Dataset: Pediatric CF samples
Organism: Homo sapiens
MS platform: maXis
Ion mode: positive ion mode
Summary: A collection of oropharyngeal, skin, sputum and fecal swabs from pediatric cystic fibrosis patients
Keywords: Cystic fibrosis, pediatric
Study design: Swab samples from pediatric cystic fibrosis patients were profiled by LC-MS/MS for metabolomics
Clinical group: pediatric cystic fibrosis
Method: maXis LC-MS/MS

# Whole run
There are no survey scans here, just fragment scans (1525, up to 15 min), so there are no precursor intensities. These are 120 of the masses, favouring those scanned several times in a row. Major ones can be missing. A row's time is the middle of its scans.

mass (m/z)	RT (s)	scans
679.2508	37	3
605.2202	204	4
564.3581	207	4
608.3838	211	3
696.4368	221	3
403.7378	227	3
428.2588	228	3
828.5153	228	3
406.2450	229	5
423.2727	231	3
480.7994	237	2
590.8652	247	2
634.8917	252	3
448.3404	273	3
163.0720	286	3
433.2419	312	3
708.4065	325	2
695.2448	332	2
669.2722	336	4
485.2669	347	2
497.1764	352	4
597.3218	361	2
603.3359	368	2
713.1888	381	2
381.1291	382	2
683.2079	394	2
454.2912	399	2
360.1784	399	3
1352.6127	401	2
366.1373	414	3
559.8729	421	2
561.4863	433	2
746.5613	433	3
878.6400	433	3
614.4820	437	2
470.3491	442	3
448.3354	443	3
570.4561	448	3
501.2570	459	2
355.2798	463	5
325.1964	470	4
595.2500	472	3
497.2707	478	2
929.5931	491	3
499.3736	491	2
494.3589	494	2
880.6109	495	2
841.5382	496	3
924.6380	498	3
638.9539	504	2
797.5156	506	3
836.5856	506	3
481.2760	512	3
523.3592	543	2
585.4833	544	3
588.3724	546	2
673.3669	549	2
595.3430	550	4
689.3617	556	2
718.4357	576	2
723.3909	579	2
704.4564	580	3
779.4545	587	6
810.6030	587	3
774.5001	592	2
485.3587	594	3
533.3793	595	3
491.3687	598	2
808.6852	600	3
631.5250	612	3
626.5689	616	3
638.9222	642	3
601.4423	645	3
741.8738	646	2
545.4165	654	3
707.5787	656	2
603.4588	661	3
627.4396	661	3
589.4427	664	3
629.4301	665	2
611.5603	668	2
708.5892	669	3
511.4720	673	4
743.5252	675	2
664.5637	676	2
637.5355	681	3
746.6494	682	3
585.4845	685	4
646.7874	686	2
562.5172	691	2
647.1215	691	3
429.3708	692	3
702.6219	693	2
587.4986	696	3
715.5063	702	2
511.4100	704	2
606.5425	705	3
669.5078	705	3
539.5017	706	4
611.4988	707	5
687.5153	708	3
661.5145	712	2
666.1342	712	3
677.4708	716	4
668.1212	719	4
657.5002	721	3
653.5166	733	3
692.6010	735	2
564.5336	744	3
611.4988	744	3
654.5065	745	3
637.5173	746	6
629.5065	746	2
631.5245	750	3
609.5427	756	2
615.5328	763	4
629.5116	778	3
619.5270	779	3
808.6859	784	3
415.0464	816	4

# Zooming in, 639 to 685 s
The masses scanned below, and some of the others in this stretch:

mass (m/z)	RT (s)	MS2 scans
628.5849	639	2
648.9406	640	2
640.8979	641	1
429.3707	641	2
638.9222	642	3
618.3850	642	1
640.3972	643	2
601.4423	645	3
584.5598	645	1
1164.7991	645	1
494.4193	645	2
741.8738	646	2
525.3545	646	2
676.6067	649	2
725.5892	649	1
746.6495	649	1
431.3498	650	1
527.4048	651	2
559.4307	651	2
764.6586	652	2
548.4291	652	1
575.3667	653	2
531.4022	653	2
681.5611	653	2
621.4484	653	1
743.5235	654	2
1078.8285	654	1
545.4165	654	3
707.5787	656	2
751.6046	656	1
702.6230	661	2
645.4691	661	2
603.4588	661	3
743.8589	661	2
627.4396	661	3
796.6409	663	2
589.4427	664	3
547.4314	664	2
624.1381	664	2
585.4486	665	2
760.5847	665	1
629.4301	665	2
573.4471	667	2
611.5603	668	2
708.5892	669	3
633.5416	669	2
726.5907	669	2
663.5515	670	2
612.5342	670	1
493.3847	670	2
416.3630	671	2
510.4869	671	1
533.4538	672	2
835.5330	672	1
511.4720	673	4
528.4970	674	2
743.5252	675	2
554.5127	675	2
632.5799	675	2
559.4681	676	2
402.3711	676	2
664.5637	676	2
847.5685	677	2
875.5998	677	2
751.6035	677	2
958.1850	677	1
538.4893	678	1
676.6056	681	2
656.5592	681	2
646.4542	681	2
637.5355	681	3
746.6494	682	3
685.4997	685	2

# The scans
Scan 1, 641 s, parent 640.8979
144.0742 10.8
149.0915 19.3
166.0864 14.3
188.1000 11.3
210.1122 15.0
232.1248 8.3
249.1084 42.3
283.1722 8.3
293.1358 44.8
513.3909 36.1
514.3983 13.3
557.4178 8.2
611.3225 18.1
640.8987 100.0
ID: Fragments with one fitting formula: 166.0864 C9H12NO2+, 149.0915 C5H13N2O3+.

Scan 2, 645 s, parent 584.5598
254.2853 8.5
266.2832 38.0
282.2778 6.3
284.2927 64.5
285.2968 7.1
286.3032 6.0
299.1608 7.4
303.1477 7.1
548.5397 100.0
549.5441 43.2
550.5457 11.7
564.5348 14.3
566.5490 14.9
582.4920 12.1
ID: Probably Cer 36:0;O3, C36H73NO4, as [M+H]+.
Annotated peaks:
- 266.2832 = C18H36N+
- 282.2778 = C18H36NO+
- 284.2927 = C18H38NO+
- 548.5397 = C36H70NO2+ (loss of 2 H2O)
- 566.5490 = C36H72NO3+ (loss of H2O)

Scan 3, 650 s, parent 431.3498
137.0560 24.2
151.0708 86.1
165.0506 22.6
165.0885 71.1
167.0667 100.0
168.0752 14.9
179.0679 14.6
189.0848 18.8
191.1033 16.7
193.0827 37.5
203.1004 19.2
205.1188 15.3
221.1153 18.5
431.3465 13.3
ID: Tentative composition C28H47O3+. This scan alone may not settle the call. Much of the strong signal is not assigned to this ion.

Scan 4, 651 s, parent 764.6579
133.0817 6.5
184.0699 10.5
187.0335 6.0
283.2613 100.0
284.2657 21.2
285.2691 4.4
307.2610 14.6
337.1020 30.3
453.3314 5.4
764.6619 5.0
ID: Tentative composition C43H90NO9+.
Chance of each structure for C43H86O9 [M+NH4]+:
- 48% CCCCCCCCCCCCCCCC(=O)OCCOCCOCCOCCOCCOCCOCCOCCCCCCCCCCCCC
- 52% not listed
Annotated peaks:
- 283.2613 = C18H35O2+
- 307.2610 = C20H35O2+
- 764.6619 = C43H90NO9+ precursor

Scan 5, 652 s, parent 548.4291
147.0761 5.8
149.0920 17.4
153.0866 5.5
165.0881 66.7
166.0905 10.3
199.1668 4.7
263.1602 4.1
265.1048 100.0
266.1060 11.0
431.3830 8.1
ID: Tentative composition C33H58NO5+. Another ion of the same compound would help confirm this. Much of the strong signal is not assigned to this ion.

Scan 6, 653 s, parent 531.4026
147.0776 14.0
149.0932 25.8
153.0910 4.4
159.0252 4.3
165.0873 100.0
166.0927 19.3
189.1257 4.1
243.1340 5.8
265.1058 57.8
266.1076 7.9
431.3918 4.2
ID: Ion formula C33H55O5+; adduct and structure open. This scan alone may not settle the call. Much of the strong signal is not assigned to this ion.

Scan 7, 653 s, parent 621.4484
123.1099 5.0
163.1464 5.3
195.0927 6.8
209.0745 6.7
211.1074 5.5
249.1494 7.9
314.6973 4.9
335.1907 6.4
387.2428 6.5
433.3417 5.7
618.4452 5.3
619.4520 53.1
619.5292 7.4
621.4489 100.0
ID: Tentative composition C38H62NaO5+. Another ion of the same compound would help confirm this.

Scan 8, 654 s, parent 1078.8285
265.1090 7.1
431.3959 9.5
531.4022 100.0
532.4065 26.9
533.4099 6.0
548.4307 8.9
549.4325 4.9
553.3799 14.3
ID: Ion formula C66H112NO10+; adduct and structure open. Another ion of the same compound would help confirm this. Much of the strong signal is not assigned to this ion.

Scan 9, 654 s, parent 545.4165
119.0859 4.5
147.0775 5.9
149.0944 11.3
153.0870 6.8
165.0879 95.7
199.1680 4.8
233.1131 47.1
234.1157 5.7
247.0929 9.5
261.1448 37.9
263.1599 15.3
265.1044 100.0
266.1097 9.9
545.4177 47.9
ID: Likely formula C32H58O5 ([M+Na]+, ion C32H58NaO5+). This scan alone may not settle the call.
Annotated peaks:
- 119.0859 = C9H11+
- 147.0775 = C8H12NaO+
- 165.0879 = C8H14NaO2+
- 199.1680 = C12H23O2+
- 233.1131 = C12H18NaO3+
- 247.0929 = C12H16NaO4+
- 261.1448 = C14H22NaO3+
- 263.1599 = C14H24NaO3+
- 265.1044 = C12H18NaO5+
- 545.4177 = C32H58NaO5+ precursor

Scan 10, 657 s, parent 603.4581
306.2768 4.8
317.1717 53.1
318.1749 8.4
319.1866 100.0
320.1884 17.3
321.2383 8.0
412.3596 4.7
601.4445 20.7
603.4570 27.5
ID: Tentative composition C35H64NaO6+.
Chance of each structure for C35H64O6 [M+Na]+:
- 4% Longifolicin, CCCCCCCCCCCCCCC(O)C1CCC(C(O)CCC(O)CCCCCCCC2=CC(C)OC2=O)O1
- 3% Corossoline, CCCCCCCCCCCCC(O)C1CCC(C(O)CCCCC(O)CCCCCCCC2=CC(C)OC2=O)O1
- 3% 4-deoxyannoreticuin, CCCCCCCCCCCCC(O)C1CCC(C(O)CCCCCC(O)CCCCCCC2=CC(C)OC2=O)O1
- 90% not listed
Annotated peaks:
- 317.1717 = C17H26NaO4+
- 319.1866 = C17H28NaO4+
- 321.2383 = C18H34NaO3+
- 603.4570 = C35H64NaO6+ precursor

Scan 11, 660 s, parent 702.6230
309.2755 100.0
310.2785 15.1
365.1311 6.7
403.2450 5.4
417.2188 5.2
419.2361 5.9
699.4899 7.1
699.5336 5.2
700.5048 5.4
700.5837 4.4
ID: Tentative composition C41H84NO7+. Another ion of the same compound would help confirm this. Much of the strong signal is not assigned to this ion.

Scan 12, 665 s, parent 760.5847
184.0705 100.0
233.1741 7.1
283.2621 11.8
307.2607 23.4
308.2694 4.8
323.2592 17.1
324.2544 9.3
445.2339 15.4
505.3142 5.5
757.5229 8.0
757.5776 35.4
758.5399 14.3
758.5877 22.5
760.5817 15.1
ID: Tentative composition C42H83NO8P+.

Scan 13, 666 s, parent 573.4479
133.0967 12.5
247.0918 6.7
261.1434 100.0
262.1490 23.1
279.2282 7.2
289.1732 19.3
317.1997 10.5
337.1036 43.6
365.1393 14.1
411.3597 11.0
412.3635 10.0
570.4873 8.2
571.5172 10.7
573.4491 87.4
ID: Tentative composition C36H61O5+. This scan alone may not settle the call. Much of the strong signal is not assigned to this ion.

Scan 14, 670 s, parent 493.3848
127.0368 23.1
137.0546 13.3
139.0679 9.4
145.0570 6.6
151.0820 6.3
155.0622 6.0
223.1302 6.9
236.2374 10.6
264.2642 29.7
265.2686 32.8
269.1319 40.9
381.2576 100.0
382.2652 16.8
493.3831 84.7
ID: Ion formula C28H54NaO5+; adduct and structure open. This scan alone may not settle the call.

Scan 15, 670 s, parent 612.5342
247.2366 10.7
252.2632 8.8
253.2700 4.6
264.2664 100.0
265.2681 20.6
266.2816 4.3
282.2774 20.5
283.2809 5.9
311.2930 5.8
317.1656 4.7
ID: Probably Cer 40:6;O2, C40H69NO3, as [M+H]+.
Annotated peaks:
- 264.2664 = C18H34N+
- 282.2774 = C18H36NO+
- 311.2930 = C20H39O2+

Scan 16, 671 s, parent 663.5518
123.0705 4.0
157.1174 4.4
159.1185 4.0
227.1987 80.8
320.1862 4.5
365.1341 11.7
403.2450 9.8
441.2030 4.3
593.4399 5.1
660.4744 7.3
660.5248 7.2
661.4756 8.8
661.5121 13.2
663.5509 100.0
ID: Tentative composition C41H75O6+. This scan alone may not settle the call.

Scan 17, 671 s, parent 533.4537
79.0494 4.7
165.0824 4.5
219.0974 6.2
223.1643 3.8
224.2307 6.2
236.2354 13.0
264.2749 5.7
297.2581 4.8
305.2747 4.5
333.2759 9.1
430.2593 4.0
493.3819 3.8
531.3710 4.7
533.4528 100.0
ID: Ion formula C32H62NaO4+; adduct and structure open. Another ion of the same compound would help confirm this.

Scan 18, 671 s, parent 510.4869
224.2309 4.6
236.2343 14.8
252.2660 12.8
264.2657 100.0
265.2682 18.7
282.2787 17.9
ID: Level 3: Cer 18:1;O2/14:0 | C32H63NO3 | [M+H]+.
Annotated peaks:
- 282.2787 = C18H36NO+

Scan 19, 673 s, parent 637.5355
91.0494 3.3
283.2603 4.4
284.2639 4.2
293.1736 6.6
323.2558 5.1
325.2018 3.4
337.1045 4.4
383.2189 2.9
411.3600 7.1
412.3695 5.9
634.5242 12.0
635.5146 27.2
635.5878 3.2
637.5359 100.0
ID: Tentative composition C39H73O6+. This scan alone may not settle the call.

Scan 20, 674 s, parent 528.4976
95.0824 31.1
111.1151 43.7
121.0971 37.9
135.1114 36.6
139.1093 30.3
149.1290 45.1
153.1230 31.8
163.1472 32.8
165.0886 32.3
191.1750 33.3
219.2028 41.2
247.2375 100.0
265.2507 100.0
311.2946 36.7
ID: Likely formula C32H62O4 ([M+NH4]+, ion C32H66NO4+). Much of the strong signal is not assigned to this ion.

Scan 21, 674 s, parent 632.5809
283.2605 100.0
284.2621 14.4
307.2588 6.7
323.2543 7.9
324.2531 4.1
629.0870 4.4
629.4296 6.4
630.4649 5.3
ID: Ion formula C37H78NO6+; adduct and structure open. This scan alone may not settle the call.

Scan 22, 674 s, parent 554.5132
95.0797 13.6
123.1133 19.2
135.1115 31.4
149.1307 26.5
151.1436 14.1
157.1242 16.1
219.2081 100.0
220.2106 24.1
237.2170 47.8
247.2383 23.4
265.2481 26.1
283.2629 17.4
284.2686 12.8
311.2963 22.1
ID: Likely formula C34H64O4 ([M+NH4]+, ion C34H68NO4+). Much of the strong signal is not assigned to this ion.

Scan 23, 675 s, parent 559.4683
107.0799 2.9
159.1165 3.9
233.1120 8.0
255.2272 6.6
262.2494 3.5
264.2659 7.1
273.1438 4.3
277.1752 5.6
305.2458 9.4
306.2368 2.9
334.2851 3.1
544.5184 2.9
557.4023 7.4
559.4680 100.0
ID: Elutes with scan 22, and together they fit one molecule, C34H64O4, as [M+NH4]+ there and [M+Na]+ here. That would make the ion C34H64NaO4+.

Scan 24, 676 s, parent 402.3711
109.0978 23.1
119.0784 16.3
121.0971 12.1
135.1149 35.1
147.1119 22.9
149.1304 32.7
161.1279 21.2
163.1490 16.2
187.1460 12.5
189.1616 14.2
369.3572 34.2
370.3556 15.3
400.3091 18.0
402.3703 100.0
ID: Ion formula C27H48NO+; adduct and structure open. Much of the strong signal is not assigned to this ion.

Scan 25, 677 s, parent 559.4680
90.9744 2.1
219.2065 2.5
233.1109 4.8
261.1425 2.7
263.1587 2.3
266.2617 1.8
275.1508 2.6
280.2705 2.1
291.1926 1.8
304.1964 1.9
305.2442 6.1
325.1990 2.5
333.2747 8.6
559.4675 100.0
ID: Comes out with scan 22, and together they fit one molecule, C34H64O4, as [M+NH4]+ there and [M+Na]+ here. That would make the ion C34H64NaO4+.

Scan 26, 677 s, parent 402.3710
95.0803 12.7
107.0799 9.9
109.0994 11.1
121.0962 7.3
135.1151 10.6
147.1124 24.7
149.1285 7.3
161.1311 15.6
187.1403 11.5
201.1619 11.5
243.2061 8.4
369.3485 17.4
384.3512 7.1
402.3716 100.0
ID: Ion formula C27H48NO+; adduct and structure open. This scan alone may not settle the call.

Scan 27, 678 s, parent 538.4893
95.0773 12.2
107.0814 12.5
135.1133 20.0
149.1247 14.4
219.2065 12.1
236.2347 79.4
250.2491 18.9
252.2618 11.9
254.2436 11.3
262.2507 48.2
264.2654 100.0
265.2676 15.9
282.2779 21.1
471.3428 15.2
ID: Fragments with one fitting formula: 107.0814 C3H11N2O2+.

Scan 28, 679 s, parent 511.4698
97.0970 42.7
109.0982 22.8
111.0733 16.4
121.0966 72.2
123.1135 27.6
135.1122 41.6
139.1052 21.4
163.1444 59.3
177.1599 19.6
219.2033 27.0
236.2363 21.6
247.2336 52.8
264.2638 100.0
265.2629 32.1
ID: Appears at about the same time as scan 20, and together they fit one molecule, C32H62O4, as [M+NH4]+ there and [M+H]+ here. So this ion is probably C32H63O4+.

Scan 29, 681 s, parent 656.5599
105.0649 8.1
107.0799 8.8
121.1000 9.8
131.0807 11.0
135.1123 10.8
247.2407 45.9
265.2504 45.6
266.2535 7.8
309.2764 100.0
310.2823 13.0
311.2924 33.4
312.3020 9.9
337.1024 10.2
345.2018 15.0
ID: Fragments with one fitting formula: 135.1123 C5H15N2O2+, 131.0807 C5H11N2O2+, 121.1000 C9H13+, 105.0649 C3H9N2O2+.

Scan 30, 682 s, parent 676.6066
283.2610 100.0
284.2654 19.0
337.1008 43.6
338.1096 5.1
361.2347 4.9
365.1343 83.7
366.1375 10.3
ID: [M+NH4]+ of C39H78O7; probably CCCCCCCCCCCCCCCC(=O)OCCOCCOCCOCCOCCOCCCCCCCCCCCCC or a near isomer.

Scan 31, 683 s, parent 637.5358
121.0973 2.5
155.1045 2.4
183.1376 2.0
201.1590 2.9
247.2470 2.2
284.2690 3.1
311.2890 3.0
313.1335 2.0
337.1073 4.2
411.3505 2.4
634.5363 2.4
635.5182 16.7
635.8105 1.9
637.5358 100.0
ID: Tentative composition C39H73O6+. This scan alone may not settle the call.

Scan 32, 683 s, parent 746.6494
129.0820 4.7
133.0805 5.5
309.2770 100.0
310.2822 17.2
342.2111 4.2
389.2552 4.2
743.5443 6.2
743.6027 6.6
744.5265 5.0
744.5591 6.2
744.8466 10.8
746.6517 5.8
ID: Tentative formulas, best first: C43H88NO8+, score 0.16.

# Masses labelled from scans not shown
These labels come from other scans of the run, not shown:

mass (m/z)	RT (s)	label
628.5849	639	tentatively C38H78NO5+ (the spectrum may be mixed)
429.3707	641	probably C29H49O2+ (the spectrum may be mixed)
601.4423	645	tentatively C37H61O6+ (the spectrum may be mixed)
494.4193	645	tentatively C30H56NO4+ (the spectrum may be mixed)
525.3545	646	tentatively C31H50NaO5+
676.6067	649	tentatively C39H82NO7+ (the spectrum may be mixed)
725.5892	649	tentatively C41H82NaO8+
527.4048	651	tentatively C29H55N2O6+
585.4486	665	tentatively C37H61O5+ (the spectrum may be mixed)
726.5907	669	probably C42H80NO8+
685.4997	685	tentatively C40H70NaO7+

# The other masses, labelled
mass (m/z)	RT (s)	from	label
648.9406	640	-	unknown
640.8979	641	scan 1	unknown
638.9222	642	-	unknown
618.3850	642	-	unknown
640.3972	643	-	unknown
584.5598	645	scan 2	likely Cer 36:0;O3, C36H73NO4 [M+H]+
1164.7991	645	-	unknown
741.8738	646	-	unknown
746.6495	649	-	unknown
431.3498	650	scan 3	tentatively C28H47O3+ (the spectrum may be mixed)
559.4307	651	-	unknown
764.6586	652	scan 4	tentatively C43H90NO9+
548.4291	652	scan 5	tentatively C33H58NO5+ (the spectrum may be mixed)
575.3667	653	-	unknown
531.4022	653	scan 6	probably C33H55O5+ (the spectrum may be mixed)
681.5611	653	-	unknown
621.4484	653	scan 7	tentatively C38H62NaO5+
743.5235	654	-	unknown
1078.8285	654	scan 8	probably C66H112NO10+ (the spectrum may be mixed)
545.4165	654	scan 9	probably C32H58O5 [M+Na]+
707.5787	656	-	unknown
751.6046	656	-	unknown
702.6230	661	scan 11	tentatively C41H84NO7+ (the spectrum may be mixed)
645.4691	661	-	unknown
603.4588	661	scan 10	tentatively C35H64NaO6+
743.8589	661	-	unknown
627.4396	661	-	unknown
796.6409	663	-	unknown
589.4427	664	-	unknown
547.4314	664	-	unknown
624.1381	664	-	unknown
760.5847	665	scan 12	tentatively C42H83NO8P+
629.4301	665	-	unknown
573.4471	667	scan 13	tentatively C36H61O5+ (the spectrum may be mixed)
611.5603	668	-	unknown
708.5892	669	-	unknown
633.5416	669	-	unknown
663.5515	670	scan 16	tentatively C41H75O6+
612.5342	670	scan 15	likely Cer 40:6;O2, C40H69NO3 [M+H]+
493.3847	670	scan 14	probably C28H54NaO5+
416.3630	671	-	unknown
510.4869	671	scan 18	Cer 18:1;O2/14:0, C32H63NO3 [M+H]+
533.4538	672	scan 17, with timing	probably [M+Na]+ of the molecule that gives 528.4970 (C32H62O4)
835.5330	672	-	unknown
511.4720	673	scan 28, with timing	probably [M+H]+ of the molecule that gives 528.4970 (C32H62O4)
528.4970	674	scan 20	probably C32H62O4 [M+NH4]+ (the spectrum may be mixed)
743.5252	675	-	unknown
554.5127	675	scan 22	probably C34H64O4 [M+NH4]+ (the spectrum may be mixed)
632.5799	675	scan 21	probably C37H78NO6+
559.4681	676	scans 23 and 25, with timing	probably [M+Na]+ of the molecule that gives 554.5127 (C34H64O4)
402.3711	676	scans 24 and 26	probably C27H48NO+ (the spectrum may be mixed)
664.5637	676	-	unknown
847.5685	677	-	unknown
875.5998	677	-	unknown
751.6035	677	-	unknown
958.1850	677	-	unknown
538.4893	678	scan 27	unknown
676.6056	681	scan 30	likely CCCCCCCCCCCCCCCC(=O)OCCOCCOCCOCCOCCOCCCCCCCCCCCCC or an isomer, C39H78O7 [M+NH4]+, usually a lab contaminant
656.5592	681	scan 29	unknown
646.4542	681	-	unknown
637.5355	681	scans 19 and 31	tentatively C39H73O6+
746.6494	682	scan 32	unknown

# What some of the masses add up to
- At 674 s, 3 masses probably come from one molecule, C32H62O4: 528.4970 [M+NH4]+, 511.4720 [M+H]+ and 533.4538 [M+Na]+.
- At 675 s, 2 masses probably come from one molecule, C34H64O4: 554.5127 [M+NH4]+ and 559.4681 [M+Na]+.